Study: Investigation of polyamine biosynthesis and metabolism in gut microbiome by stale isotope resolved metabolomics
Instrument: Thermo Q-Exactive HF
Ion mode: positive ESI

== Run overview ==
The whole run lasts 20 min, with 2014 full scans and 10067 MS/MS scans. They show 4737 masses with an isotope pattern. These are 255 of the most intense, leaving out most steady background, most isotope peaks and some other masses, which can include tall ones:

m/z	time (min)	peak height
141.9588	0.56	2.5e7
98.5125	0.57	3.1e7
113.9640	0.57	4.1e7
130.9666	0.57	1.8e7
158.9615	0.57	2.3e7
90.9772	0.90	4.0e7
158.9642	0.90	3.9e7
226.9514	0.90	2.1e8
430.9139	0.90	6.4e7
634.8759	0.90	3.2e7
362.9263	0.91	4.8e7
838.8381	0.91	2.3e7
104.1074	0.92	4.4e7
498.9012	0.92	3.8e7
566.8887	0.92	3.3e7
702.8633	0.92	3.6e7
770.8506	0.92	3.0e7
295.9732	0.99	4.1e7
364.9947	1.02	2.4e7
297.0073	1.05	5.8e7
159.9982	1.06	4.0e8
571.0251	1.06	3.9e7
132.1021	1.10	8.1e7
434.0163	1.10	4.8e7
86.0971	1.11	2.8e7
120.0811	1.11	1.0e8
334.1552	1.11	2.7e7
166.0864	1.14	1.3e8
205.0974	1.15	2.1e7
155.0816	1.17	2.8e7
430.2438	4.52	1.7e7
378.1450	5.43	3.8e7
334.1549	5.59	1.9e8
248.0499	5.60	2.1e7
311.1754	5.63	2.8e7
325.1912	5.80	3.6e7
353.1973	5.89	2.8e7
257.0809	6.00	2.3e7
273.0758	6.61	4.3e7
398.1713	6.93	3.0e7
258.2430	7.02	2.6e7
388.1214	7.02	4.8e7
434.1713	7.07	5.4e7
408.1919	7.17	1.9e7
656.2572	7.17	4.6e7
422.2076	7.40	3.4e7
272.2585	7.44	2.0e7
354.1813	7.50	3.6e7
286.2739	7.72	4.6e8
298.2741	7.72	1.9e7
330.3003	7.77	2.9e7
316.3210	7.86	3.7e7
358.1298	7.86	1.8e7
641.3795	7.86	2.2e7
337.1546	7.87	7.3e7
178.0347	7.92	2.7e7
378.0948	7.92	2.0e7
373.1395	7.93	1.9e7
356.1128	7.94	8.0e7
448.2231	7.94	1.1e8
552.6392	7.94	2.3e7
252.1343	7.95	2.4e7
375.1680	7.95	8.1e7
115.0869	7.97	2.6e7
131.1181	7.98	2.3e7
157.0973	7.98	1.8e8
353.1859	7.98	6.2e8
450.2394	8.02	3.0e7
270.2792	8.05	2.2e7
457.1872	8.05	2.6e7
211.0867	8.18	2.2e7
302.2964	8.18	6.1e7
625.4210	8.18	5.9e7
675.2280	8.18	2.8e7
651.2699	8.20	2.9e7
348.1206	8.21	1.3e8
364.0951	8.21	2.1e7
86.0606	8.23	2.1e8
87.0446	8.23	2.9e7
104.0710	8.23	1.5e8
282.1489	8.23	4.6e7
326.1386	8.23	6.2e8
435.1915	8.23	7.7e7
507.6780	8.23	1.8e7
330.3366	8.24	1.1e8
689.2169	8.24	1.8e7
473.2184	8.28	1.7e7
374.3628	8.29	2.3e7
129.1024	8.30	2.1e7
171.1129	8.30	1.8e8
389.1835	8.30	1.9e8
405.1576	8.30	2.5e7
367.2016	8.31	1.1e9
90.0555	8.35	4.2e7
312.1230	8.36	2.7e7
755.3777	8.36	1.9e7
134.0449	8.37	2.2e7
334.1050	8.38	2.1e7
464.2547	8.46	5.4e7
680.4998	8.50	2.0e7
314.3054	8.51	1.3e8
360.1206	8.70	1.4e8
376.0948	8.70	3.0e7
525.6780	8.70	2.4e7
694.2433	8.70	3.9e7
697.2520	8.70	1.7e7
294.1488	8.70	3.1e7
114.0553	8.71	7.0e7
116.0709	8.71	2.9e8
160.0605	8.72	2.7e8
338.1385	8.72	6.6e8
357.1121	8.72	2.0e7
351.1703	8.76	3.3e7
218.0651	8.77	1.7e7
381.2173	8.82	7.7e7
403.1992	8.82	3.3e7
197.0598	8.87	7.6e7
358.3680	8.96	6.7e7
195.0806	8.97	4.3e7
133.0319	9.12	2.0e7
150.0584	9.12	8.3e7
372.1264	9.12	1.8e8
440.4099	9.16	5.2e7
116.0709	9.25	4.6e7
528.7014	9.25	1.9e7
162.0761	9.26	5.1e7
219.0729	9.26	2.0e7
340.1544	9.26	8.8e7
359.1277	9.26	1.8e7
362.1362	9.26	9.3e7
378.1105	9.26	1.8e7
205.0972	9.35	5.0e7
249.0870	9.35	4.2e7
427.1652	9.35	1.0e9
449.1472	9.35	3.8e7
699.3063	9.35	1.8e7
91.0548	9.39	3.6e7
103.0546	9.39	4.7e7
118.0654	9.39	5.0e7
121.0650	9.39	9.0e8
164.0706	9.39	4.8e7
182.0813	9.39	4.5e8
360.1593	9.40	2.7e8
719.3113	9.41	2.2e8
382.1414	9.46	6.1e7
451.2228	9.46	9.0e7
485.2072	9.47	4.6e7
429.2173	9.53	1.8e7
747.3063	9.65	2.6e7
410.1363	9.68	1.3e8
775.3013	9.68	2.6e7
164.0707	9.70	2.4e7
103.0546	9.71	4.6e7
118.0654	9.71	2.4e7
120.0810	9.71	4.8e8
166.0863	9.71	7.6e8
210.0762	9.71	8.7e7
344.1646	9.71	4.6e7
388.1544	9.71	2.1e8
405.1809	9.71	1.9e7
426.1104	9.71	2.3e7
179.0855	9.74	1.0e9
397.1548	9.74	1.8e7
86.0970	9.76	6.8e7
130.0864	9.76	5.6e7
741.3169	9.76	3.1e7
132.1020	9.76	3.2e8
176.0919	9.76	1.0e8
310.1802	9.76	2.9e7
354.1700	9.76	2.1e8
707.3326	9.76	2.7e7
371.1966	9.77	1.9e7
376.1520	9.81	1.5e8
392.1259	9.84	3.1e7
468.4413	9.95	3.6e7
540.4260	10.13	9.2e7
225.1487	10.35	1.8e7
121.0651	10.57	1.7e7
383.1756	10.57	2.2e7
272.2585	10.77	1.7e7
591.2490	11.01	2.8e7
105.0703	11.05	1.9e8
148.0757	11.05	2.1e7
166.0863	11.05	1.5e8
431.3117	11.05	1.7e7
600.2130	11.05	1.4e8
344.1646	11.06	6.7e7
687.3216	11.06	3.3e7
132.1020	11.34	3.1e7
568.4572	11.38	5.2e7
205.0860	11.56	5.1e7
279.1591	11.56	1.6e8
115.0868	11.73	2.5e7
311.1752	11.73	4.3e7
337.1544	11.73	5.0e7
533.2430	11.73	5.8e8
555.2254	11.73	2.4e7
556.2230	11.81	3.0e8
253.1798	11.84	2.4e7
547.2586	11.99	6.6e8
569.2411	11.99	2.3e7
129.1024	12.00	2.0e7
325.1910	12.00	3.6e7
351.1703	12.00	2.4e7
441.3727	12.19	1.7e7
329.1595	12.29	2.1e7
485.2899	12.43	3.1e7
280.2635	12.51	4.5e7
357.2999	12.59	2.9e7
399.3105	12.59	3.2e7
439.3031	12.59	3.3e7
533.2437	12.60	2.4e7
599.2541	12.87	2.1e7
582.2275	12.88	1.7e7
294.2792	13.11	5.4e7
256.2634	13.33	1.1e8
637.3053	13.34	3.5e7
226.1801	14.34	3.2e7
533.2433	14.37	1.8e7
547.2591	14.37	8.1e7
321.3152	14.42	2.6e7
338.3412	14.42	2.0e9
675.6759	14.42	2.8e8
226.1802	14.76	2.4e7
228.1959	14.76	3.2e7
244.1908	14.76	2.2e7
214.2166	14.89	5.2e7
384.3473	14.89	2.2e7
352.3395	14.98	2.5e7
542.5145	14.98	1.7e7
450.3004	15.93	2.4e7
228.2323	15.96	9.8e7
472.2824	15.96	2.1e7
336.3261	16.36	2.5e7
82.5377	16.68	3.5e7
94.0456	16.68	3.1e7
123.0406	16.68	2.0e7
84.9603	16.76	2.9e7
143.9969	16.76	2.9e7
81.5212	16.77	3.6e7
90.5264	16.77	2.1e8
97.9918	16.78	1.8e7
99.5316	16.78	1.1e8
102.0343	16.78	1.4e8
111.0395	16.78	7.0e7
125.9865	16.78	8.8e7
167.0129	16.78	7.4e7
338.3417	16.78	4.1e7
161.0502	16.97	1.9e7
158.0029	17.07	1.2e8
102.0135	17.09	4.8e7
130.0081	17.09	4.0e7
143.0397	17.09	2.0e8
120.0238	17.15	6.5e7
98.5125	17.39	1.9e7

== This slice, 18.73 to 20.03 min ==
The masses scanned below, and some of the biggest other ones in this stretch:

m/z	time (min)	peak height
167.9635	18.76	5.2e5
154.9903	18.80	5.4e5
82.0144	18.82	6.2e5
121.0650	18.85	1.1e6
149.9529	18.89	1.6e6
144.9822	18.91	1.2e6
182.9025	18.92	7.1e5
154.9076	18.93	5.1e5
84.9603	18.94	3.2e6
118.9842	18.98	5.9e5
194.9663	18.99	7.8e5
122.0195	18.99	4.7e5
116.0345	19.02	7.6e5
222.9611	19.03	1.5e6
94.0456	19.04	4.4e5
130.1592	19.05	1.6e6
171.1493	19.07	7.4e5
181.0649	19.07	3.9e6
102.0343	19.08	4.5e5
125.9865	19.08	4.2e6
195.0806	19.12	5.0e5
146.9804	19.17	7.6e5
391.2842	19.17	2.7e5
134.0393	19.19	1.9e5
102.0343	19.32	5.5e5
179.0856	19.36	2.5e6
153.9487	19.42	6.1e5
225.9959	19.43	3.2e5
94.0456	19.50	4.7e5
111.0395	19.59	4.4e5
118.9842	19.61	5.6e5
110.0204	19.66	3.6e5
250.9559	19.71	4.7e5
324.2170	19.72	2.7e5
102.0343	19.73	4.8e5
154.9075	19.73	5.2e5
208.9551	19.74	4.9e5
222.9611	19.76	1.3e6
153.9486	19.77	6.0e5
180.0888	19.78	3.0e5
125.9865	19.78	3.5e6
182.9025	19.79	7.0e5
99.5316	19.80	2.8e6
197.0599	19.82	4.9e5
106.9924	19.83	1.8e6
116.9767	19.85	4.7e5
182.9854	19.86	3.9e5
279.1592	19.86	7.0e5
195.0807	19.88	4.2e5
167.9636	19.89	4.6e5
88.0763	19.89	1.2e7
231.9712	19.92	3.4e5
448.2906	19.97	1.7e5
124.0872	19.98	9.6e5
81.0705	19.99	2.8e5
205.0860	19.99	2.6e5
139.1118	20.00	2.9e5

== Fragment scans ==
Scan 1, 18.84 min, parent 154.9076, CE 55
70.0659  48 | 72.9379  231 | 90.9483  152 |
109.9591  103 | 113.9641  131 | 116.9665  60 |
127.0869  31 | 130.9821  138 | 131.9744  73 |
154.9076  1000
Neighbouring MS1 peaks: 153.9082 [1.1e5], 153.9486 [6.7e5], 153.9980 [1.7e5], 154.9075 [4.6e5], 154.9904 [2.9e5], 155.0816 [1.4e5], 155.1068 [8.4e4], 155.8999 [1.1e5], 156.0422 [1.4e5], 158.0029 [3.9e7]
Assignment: Reads as inorganic or metal-containing ion. Confidence 0.80. The spectrum may be mixed.

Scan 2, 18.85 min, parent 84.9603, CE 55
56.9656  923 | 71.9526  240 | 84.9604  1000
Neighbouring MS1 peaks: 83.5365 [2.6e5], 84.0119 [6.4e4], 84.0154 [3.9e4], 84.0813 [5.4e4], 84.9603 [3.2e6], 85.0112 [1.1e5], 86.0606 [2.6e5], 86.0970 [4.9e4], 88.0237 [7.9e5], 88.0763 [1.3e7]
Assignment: Reads as inorganic or metal-containing ion. Confidence 0.80.

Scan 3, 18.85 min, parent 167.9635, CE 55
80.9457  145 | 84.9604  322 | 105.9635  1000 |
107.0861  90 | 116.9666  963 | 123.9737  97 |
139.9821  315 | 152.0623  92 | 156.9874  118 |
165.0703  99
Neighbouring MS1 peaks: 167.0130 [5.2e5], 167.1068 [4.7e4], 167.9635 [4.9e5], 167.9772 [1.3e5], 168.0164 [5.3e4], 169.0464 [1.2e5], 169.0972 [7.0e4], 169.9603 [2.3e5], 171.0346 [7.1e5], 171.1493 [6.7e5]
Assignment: Reads as inorganic or metal-containing ion. Confidence 0.80.

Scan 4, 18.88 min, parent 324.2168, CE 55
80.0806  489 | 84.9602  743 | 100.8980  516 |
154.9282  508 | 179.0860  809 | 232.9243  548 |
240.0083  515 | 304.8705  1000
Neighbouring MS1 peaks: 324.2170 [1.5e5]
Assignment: Ion formula probably C18H30NO4+. A better scan would help confirm this. Some main peaks are unassigned, so the spectrum may be mixed.

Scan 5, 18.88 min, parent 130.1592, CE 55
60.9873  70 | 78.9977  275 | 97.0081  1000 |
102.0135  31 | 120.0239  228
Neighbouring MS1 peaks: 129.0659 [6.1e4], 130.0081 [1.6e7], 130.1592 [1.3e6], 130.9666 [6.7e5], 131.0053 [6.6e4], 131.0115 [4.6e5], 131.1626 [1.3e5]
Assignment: Ion formula probably C8H20N+. Some main peaks are unassigned, so the spectrum may be mixed. The spectrum may be mixed.

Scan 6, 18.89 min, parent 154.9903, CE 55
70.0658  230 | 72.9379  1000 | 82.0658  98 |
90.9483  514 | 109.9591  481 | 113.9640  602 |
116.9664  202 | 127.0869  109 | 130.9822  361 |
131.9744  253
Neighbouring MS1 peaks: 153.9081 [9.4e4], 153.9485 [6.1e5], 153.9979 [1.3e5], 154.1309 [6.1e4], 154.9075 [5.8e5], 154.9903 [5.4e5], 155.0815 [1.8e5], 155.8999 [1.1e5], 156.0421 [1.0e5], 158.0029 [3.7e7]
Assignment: Reads as inorganic or metal-containing ion. Confidence 0.65. The spectrum may be mixed.

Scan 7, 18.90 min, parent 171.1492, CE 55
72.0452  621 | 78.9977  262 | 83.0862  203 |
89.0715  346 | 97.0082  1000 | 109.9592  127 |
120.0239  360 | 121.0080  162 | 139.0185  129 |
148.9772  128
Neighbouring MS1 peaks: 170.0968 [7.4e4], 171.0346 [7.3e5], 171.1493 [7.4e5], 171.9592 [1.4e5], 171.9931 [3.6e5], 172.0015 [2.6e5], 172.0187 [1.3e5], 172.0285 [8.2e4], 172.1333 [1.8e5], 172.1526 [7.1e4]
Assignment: Likely formula C9H18N2O ([M+H]+, ion C9H19N2O+). Some main peaks are unassigned, so the spectrum may be mixed. The spectrum may be mixed.

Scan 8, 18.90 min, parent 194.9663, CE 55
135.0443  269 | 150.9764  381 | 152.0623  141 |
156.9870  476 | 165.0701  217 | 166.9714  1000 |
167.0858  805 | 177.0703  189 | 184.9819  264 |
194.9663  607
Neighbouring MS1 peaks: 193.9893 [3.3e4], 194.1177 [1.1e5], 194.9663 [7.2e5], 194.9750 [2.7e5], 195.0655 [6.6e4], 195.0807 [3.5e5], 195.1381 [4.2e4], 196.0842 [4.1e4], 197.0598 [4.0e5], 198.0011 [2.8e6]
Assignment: Precursor loses CO to 166.9714, CO2 to 150.9764. The spectrum may be mixed.

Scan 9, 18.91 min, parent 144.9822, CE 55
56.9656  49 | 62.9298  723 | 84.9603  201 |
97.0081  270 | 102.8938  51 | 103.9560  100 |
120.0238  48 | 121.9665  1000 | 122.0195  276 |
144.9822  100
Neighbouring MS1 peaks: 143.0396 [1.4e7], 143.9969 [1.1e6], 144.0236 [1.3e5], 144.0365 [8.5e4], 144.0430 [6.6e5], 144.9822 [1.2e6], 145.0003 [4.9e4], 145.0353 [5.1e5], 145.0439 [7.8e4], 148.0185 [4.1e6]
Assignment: Reads as inorganic or metal-containing ion. A better scan would help confirm this. Confidence 0.78.

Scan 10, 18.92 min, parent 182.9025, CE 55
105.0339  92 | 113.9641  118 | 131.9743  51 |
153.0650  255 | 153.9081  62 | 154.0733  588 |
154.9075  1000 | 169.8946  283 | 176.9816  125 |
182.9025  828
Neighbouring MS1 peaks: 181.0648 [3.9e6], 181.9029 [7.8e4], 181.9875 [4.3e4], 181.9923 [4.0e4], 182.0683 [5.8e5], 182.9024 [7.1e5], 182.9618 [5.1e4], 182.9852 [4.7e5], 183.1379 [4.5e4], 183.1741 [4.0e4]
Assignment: Reads as inorganic or metal-containing ion. Confidence 0.80.

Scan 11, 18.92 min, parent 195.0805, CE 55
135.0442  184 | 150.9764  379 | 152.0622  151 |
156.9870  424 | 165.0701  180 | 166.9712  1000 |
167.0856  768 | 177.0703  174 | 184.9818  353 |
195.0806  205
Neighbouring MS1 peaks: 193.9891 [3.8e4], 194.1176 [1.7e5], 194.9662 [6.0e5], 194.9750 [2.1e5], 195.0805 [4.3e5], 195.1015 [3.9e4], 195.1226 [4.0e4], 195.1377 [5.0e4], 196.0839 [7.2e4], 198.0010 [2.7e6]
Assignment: Ion formula C14H11O+; adduct and structure open. Some main peaks are unassigned, so the spectrum may be mixed. The spectrum may be mixed.

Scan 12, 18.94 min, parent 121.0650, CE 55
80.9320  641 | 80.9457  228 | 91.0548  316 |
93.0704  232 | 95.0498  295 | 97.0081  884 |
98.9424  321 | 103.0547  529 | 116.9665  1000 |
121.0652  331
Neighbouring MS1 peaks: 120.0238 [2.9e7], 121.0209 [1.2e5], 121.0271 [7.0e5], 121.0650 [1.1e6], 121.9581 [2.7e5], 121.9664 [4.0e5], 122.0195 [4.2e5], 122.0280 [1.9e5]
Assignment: Ion formula C8H9O+; adduct and structure open. Some main peaks are unassigned, so the spectrum may be mixed.

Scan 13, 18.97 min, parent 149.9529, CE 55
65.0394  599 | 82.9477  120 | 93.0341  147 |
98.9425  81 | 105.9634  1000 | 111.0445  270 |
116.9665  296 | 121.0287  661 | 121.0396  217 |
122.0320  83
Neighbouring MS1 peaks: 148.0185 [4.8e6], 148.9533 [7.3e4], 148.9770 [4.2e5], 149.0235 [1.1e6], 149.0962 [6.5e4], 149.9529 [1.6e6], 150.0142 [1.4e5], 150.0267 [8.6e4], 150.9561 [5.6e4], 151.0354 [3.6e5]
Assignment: Precursor loses CO2 to 105.9634.

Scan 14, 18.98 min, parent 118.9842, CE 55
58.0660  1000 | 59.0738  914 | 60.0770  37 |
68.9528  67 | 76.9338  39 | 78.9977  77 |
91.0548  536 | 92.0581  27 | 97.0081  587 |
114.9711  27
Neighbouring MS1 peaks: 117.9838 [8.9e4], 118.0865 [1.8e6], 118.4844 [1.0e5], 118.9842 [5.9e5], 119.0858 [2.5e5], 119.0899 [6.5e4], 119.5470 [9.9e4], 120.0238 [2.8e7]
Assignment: Unassigned.

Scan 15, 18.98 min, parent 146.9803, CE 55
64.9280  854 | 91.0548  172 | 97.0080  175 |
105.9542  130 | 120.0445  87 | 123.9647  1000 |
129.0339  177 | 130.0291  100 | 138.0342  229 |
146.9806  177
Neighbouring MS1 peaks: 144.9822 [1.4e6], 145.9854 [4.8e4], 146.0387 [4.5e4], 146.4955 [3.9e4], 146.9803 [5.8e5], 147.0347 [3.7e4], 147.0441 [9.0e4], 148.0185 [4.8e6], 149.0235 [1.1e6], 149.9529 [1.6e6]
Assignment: Reads as inorganic or metal-containing ion. Confidence 0.80.

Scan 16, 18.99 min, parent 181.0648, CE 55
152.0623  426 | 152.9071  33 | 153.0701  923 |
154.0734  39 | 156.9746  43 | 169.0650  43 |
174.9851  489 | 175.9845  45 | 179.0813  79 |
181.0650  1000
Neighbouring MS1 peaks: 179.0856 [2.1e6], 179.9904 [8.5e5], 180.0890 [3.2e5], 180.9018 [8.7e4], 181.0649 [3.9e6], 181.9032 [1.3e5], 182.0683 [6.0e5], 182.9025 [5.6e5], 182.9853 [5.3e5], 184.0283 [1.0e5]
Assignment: Likely formula C13H8O ([M+H]+, ion C13H9O+). Confidence 0.83.
Possible structures for C13H8O [M+H]+ (probability): Fluorenone, O=C1c2ccccc2-c2ccccc21, p=0.40 | Phenalen-1-one, O=C1C=Cc2cccc3cccc1c23, p=0.06 | not listed, p=0.54
Fragment ions: m/z 152.0623 C12H8+• | m/z 153.0701 C12H9+ (CO lost) | m/z 181.0650 C13H9O+ precursor

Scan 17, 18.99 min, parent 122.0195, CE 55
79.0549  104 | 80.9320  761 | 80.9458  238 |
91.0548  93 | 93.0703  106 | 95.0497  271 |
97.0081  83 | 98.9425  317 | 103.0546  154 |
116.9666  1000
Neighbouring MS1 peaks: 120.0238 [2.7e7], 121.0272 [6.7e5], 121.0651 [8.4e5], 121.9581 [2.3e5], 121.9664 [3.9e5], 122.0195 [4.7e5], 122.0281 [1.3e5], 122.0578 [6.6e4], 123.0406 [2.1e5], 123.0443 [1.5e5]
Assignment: Unknown. The spectrum may be mixed.

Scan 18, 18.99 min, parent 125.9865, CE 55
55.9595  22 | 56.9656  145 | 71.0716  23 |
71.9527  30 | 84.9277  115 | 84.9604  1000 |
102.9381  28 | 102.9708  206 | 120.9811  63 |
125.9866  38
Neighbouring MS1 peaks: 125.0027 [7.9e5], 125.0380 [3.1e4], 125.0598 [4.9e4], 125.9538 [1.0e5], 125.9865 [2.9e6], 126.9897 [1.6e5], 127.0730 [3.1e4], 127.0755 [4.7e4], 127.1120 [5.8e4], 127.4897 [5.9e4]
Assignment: Reads as calcium adduct ion (CaC3H4NO2+). Confidence 0.65.

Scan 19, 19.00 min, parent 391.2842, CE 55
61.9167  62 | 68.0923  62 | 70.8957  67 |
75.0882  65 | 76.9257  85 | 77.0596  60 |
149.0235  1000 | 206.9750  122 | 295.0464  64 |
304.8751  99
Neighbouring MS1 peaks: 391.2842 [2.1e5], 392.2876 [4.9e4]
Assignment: Ion formula probably C24H39O4+. Confidence 0.76. Likely class: Benzene and substituted derivatives.
Fragment ions: m/z 77.0596 C3H9O2+ | m/z 149.0235 C8H5O3+

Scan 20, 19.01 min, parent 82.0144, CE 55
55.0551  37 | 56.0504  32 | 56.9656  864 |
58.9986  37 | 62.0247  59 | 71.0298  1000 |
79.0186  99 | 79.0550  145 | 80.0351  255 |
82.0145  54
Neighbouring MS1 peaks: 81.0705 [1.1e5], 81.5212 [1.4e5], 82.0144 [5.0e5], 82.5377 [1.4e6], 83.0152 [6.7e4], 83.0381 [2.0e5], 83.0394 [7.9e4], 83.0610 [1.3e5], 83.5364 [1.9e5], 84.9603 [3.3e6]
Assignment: No confident match or formula. The spectrum may be mixed.

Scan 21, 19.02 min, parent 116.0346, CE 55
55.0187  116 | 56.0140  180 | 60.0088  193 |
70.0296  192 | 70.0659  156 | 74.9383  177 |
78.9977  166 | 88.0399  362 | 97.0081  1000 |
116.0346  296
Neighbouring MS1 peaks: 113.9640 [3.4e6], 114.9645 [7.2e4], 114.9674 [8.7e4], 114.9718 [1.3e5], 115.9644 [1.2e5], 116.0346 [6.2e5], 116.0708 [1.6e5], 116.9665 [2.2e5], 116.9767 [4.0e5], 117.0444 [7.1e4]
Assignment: Likely formula C4H5NO3 ([M+H]+, ion C4H6NO3+). Some main peaks are unassigned, so the spectrum may be mixed.

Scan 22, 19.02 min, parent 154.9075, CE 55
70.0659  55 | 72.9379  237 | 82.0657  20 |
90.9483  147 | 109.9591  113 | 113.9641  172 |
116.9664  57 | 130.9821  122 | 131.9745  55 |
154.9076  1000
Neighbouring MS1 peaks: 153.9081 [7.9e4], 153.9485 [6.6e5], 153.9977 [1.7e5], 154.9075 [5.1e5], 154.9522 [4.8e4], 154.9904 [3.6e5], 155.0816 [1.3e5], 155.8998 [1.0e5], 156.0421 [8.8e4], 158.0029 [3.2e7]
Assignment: Reads as inorganic or metal-containing ion. Confidence 0.80. The spectrum may be mixed.

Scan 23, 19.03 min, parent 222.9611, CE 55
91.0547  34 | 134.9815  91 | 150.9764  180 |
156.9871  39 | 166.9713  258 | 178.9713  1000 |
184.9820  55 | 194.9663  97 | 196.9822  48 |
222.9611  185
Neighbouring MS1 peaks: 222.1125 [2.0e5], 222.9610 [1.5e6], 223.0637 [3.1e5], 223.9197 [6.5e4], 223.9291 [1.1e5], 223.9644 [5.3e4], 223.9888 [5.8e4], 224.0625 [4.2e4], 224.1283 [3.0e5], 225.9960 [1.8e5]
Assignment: Reads as inorganic or metal-containing ion. Confidence 0.80.

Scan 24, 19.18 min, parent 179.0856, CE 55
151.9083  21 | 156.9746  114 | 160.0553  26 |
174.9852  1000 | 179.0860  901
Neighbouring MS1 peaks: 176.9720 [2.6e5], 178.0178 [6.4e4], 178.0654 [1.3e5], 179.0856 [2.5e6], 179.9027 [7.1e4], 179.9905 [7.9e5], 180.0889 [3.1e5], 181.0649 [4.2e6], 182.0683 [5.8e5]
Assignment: Ion formula C14H11+; adduct and structure open. Possibly formed in the source.

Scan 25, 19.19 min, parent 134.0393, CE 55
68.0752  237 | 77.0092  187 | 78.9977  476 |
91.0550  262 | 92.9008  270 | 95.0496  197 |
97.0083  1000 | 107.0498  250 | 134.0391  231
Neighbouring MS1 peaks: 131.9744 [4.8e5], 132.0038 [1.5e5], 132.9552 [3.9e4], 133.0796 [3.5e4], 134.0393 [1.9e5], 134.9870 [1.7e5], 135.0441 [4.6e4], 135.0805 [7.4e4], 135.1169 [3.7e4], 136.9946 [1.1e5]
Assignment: Unknown.

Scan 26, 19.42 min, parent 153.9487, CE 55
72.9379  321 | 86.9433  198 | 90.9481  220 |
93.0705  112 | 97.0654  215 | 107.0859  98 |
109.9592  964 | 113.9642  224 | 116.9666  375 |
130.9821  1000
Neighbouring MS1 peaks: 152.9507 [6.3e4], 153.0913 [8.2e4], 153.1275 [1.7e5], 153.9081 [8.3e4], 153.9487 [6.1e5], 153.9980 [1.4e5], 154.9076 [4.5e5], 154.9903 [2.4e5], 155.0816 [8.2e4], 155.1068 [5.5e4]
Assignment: Reads as inorganic or metal-containing ion. Confidence 0.80.

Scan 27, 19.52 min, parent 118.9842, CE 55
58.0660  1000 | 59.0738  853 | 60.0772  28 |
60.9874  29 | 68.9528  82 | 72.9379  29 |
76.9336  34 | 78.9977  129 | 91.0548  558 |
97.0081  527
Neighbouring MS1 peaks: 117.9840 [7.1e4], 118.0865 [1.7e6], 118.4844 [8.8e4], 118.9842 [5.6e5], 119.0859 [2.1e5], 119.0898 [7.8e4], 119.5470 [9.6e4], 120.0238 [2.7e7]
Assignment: Unknown.

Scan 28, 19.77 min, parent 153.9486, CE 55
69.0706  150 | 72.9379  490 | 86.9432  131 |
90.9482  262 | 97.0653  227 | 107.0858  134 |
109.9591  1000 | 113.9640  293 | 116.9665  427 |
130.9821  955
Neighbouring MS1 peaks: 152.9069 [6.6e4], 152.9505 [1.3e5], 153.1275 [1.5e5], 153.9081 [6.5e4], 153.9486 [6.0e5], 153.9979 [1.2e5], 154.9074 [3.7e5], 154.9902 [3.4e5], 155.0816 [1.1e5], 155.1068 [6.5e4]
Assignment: Reads as inorganic or metal-containing ion. Confidence 0.80.

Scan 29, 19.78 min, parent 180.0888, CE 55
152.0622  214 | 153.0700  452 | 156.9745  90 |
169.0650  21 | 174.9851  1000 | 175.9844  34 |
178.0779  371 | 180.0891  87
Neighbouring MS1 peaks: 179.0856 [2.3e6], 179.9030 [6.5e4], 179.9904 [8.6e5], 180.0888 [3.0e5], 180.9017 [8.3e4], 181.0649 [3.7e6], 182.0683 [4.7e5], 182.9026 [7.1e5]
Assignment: Ion formula probably C14H11+. What was isolated is the M+1 isotope of that ion. The spectrum may be mixed.

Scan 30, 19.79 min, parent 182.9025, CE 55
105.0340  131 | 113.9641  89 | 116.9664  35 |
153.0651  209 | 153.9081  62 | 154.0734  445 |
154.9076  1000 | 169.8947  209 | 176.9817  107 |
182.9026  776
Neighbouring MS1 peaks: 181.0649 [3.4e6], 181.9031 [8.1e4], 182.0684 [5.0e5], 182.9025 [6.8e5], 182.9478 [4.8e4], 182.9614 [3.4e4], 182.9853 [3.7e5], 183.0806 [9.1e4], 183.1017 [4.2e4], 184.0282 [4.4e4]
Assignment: Reads as inorganic or metal-containing ion. Confidence 0.80.

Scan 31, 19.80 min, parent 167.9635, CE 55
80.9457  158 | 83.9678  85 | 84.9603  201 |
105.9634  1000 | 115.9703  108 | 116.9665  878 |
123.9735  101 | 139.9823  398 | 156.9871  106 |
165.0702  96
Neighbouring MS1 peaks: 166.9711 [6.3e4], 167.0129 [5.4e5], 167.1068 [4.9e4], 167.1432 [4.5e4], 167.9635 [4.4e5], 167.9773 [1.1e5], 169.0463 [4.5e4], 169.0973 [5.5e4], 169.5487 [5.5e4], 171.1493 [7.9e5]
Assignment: Reads as inorganic or metal-containing ion. Confidence 0.80.

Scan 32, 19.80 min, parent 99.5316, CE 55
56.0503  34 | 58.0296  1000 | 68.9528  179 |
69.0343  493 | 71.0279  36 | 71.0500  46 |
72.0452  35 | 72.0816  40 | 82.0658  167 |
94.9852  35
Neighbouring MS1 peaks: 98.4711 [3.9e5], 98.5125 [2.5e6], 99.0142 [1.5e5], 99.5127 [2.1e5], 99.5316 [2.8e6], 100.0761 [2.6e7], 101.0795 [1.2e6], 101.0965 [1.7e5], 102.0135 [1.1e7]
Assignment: Unknown. The spectrum may be mixed.

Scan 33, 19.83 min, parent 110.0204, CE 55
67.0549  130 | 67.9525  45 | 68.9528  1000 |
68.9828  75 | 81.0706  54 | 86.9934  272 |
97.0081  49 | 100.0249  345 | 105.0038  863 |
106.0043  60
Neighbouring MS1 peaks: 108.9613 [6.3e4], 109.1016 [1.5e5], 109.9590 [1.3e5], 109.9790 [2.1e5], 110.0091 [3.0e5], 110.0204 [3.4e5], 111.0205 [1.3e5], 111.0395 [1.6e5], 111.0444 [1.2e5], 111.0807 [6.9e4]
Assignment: Not annotated. The spectrum may be mixed.

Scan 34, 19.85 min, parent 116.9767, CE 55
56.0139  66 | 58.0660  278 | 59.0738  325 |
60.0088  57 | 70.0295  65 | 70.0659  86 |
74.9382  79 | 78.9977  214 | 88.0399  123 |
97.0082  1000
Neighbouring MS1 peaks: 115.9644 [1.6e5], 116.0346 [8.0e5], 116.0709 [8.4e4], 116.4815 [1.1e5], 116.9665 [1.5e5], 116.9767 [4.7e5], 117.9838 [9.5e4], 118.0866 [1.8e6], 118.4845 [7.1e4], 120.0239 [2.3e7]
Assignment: No confident match or formula. The spectrum may be mixed.

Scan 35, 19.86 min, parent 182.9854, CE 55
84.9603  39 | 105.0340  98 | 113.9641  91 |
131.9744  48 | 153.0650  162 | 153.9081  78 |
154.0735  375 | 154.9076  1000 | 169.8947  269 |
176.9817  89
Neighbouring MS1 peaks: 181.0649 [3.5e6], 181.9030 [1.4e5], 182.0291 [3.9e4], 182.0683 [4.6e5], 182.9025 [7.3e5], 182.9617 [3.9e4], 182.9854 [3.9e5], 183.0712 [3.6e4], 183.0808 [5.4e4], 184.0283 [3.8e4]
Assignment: Reads as inorganic or metal-containing ion. Confidence 0.80. The spectrum may be mixed.

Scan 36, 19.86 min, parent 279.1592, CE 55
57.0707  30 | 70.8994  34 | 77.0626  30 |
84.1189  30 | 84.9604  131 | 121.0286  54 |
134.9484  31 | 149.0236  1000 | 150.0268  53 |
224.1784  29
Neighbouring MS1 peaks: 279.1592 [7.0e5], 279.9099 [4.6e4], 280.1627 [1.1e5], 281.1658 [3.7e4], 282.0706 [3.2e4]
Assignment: Likely formula C16H22O4 ([M+H]+, ion C16H23O4+). Confidence 0.85.
Possible structures for C16H22O4 [M+H]+ (probability): Dibutyl phthalate, CCCCOC(=O)c1ccccc1C(=O)OCCCC, p=0.39 | Diisobutyl phthalate, CC(C)COC(=O)c1ccccc1C(=O)OCC(C)C, p=0.14 | Octyl hydrogen phthalate, CCCCCCCCOC(=O)c1ccccc1C(=O)O, p=0.11 | not listed, p=0.36
Fragment ions: m/z 121.0286 C7H5O2+ (C9H18O2 lost) | m/z 149.0236 C8H5O3+ (C8H18O lost)

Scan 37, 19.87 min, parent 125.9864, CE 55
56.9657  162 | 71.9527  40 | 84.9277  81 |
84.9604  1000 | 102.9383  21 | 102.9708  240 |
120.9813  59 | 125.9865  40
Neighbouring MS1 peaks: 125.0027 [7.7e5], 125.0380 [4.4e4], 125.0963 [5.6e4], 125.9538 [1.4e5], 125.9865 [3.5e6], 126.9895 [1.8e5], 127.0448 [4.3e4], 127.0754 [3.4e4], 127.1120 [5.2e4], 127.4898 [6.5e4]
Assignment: Reads as calcium adduct ion (CaC3H4NO2+). Confidence 0.65.

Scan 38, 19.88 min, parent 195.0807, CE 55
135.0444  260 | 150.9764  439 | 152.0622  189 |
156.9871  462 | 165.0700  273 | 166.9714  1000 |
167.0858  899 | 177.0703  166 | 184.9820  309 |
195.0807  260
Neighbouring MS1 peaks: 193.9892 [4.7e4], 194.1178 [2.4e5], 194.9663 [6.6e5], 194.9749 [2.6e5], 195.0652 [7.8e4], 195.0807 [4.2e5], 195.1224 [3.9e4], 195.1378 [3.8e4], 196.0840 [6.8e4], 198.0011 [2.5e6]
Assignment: Ion formula C14H11O+; adduct and structure open. Some main peaks are unassigned, so the spectrum may be mixed. The spectrum may be mixed.

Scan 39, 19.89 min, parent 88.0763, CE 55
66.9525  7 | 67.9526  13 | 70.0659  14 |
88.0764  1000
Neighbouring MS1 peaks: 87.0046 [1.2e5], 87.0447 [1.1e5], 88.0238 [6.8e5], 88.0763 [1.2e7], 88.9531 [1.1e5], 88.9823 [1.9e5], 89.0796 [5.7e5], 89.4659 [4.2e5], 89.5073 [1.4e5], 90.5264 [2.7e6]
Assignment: Ion formula probably C4H10NO+.

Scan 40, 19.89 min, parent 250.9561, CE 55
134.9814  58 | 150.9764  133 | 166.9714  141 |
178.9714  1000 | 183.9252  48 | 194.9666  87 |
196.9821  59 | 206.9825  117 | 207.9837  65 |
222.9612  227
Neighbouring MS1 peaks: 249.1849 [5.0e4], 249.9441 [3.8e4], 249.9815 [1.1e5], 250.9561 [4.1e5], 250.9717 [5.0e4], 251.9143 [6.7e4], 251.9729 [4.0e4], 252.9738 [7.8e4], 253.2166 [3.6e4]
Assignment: Reads as inorganic or metal-containing ion. Confidence 0.80.

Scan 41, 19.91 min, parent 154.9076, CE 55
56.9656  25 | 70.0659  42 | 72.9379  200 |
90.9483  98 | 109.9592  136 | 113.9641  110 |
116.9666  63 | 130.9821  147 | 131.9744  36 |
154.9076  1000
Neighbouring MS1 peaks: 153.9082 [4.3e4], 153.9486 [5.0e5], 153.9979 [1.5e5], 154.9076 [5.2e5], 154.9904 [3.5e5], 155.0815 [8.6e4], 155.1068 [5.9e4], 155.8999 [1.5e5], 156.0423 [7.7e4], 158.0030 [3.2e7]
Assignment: Reads as inorganic or metal-containing ion. Confidence 0.80. The spectrum may be mixed.

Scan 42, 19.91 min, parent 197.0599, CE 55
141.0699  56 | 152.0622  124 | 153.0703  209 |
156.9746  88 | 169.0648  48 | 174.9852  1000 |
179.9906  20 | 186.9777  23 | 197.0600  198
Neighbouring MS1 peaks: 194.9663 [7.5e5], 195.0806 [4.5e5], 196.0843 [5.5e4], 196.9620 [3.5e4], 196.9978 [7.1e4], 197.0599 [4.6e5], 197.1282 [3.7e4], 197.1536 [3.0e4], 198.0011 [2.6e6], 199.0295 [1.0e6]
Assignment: Likely formula C13H8O2 ([M+H]+, ion C13H9O2+). Some main peaks are unassigned, so the spectrum may be mixed.

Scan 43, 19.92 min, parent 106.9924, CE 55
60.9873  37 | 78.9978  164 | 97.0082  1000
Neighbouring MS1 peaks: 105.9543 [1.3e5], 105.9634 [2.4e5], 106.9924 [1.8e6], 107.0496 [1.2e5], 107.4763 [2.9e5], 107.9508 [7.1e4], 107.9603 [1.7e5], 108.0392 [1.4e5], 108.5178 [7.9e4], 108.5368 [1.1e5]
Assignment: Reads as aluminium adduct ion (AlCH4O4+). Confidence 0.80.

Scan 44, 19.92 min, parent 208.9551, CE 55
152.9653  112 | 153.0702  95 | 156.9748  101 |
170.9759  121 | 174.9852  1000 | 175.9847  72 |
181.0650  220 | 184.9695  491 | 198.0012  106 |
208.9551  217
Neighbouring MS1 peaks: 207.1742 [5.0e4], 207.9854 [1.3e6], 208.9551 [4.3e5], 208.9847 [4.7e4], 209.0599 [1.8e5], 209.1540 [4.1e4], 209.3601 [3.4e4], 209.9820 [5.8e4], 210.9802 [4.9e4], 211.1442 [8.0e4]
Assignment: Reads as inorganic or metal-containing ion. Confidence 0.80.

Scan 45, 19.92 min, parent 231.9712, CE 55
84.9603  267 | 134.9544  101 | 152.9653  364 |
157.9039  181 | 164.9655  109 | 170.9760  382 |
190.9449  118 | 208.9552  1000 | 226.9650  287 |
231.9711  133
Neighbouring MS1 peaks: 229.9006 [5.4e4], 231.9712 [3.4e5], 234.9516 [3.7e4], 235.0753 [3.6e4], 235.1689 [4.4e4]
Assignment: Reads as inorganic or metal-containing ion. Confidence 0.80.

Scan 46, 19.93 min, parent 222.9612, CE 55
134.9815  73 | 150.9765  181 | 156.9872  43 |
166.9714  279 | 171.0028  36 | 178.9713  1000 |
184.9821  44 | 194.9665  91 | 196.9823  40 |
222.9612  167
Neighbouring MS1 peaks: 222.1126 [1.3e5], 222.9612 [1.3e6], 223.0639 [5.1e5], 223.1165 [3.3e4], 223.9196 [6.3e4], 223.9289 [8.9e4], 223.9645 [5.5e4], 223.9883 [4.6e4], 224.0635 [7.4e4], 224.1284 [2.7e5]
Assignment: Reads as inorganic or metal-containing ion. Confidence 0.80.

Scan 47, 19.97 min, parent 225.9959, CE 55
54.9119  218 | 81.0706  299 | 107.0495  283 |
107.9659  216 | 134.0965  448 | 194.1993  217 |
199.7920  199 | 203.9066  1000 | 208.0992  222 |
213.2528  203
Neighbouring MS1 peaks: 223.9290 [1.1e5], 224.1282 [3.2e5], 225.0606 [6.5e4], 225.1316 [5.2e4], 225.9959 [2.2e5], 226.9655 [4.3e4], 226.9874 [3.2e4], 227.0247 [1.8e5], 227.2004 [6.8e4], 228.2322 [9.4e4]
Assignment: Unassigned.

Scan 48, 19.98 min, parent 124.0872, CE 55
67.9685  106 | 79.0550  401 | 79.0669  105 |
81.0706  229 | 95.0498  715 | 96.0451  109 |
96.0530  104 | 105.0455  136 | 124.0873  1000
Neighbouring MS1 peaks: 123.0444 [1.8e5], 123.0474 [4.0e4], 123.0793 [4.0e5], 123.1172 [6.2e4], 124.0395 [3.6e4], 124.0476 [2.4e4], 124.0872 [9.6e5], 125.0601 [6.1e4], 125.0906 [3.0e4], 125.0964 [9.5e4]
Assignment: Ion formula C6H10N3+; adduct and structure open. A better scan would help confirm this.

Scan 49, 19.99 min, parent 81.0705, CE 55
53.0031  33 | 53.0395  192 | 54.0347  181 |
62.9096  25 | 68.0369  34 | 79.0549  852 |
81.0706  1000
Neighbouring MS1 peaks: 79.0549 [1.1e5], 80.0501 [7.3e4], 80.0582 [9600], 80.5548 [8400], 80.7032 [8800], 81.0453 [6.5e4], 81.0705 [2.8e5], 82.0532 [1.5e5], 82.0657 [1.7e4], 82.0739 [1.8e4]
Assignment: Precursor loses C2H4 to 53.0395. Small ions: 79.0549 C6H7+.

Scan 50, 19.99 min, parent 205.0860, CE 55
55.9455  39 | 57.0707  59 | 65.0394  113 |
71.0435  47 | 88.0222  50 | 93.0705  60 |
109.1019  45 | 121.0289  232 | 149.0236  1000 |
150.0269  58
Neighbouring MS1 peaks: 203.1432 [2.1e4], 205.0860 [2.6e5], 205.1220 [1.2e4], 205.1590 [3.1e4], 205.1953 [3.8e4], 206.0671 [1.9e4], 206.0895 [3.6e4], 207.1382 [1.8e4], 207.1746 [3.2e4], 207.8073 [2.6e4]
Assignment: Ion formula C12H13O3+; adduct and structure open. Confidence 1.00.
Fragment ions: m/z 57.0707 C4H9+ (C8H4O3 lost) | m/z 65.0394 C5H5+ (C7H8O3 lost) | m/z 93.0705 C7H9+ (C5H4O3 lost) | m/z 121.0289 C7H5O2+ (C5H8O lost) | m/z 149.0236 C8H5O3+ (C4H8 lost)

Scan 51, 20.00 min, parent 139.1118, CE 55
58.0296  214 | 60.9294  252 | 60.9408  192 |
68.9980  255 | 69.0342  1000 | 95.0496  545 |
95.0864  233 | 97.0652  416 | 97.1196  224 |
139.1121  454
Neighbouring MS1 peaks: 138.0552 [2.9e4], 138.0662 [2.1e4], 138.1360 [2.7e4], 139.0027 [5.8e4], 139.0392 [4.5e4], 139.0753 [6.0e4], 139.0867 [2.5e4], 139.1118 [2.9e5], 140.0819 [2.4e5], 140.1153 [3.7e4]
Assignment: Tentatively Isophorone, CC1=CC(=O)CC(C)(C)C1 or a related isomer (C9H14O, [M+H]+). Confidence 0.60.
Possible structures (probability): Isophorone, CC1=CC(=O)CC(C)(C)C1 as [M+H]+, p=0.39 | 4-oxonon-2-en-1-ol, CCCCCC(=O)C=CCO as [M+H-H2O]+, p=0.05 | not listed, p=0.56
Fragment ions: m/z 69.0342 C4H5O+ (C5H10 lost) | m/z 95.0496 C6H7O+ (C3H8 lost) | m/z 95.0864 C7H11+ (C2H4O lost) | m/z 97.0652 C6H9O+ (C3H6 lost) | m/z 139.1121 C9H15O+ precursor

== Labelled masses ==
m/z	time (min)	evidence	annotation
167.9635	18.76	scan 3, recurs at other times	probably an inorganic or metal-containing ion (perhaps background, or a peak's tail)
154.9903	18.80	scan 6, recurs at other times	probably an inorganic or metal-containing ion (perhaps background, or a peak's tail)
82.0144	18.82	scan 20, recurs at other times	unknown (perhaps background, or a peak's tail)
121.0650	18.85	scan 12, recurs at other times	probably C8H9O+ (the spectrum may be mixed) (perhaps background, or a peak's tail)
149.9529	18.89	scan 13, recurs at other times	unknown (perhaps background, or a peak's tail)
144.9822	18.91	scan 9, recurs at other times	probably an inorganic or metal-containing ion (perhaps background, or a peak's tail)
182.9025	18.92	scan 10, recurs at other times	probably an inorganic or metal-containing ion (perhaps background, or a peak's tail)
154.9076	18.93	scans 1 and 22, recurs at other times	probably an inorganic or metal-containing ion (perhaps background, or a peak's tail)
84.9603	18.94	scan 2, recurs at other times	probably an inorganic or metal-containing ion (perhaps background, or a peak's tail)
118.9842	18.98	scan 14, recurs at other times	unknown (perhaps background, or a peak's tail)
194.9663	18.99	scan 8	unknown
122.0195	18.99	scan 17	unknown
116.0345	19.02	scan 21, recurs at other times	probably C4H5NO3 [M+H]+ (the spectrum may be mixed) (perhaps background, or a peak's tail)
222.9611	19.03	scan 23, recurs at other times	probably an inorganic or metal-containing ion (perhaps background, or a peak's tail)
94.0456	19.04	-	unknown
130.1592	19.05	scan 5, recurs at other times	tentatively C8H20N+ (the spectrum may be mixed) (perhaps background, or a peak's tail)
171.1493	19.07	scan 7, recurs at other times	probably C9H18N2O [M+H]+ (the spectrum may be mixed) (perhaps background, or a peak's tail)
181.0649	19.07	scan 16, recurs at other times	probably C13H8O [M+H]+ (perhaps background, or a peak's tail)
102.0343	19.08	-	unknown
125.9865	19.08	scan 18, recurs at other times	probably a calcium adduct ion (perhaps background, or a peak's tail)
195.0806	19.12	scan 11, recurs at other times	probably C14H11O+ (the spectrum may be mixed) (perhaps background, or a peak's tail)
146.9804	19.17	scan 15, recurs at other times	probably an inorganic or metal-containing ion (perhaps background, or a peak's tail)
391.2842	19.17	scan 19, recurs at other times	tentatively C24H39O4+ (perhaps background, or a peak's tail)
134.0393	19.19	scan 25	unknown
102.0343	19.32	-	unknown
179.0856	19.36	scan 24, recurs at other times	probably C14H11+ (perhaps background, or a peak's tail)
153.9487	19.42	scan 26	probably an inorganic or metal-containing ion
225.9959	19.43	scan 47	unknown
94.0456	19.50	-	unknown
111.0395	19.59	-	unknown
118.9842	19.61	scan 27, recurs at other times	unknown (perhaps background, or a peak's tail)
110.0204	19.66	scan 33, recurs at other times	unknown (perhaps background, or a peak's tail)
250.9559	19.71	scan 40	probably an inorganic or metal-containing ion
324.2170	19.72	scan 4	tentatively C18H30NO4+ (the spectrum may be mixed)
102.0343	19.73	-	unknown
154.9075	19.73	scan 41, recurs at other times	probably an inorganic or metal-containing ion (perhaps background, or a peak's tail)
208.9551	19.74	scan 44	probably an inorganic or metal-containing ion
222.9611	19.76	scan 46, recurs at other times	probably an inorganic or metal-containing ion (perhaps background, or a peak's tail)
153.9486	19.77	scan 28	probably an inorganic or metal-containing ion
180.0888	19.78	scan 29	perhaps an isotope peak of C14H11+
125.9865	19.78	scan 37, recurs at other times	probably a calcium adduct ion (perhaps background, or a peak's tail)
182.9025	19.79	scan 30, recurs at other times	probably an inorganic or metal-containing ion (perhaps background, or a peak's tail)
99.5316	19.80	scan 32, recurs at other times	unknown (perhaps background, or a peak's tail)
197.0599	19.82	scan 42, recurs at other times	probably C13H8O2 [M+H]+ (the spectrum may be mixed) (perhaps background, or a peak's tail)
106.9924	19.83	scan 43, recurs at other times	probably an aluminium adduct ion (perhaps background, or a peak's tail)
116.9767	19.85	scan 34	unknown
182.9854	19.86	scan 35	probably an inorganic or metal-containing ion
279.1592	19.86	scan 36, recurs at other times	probably C16H22O4 [M+H]+ (perhaps background, or a peak's tail)
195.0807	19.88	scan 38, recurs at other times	probably C14H11O+ (the spectrum may be mixed) (perhaps background, or a peak's tail)
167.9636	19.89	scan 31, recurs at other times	probably an inorganic or metal-containing ion (perhaps background, or a peak's tail)
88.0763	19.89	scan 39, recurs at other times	tentatively C4H10NO+ (perhaps background, or a peak's tail)
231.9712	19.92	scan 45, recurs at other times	probably an inorganic or metal-containing ion (perhaps background, or a peak's tail)
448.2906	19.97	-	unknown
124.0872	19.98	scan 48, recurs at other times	probably C6H10N3+ (perhaps background, or a peak's tail)
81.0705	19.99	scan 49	unknown
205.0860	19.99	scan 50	C12H13O3+
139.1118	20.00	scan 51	tentatively Isophorone or an isomer, C9H14O [M+H]+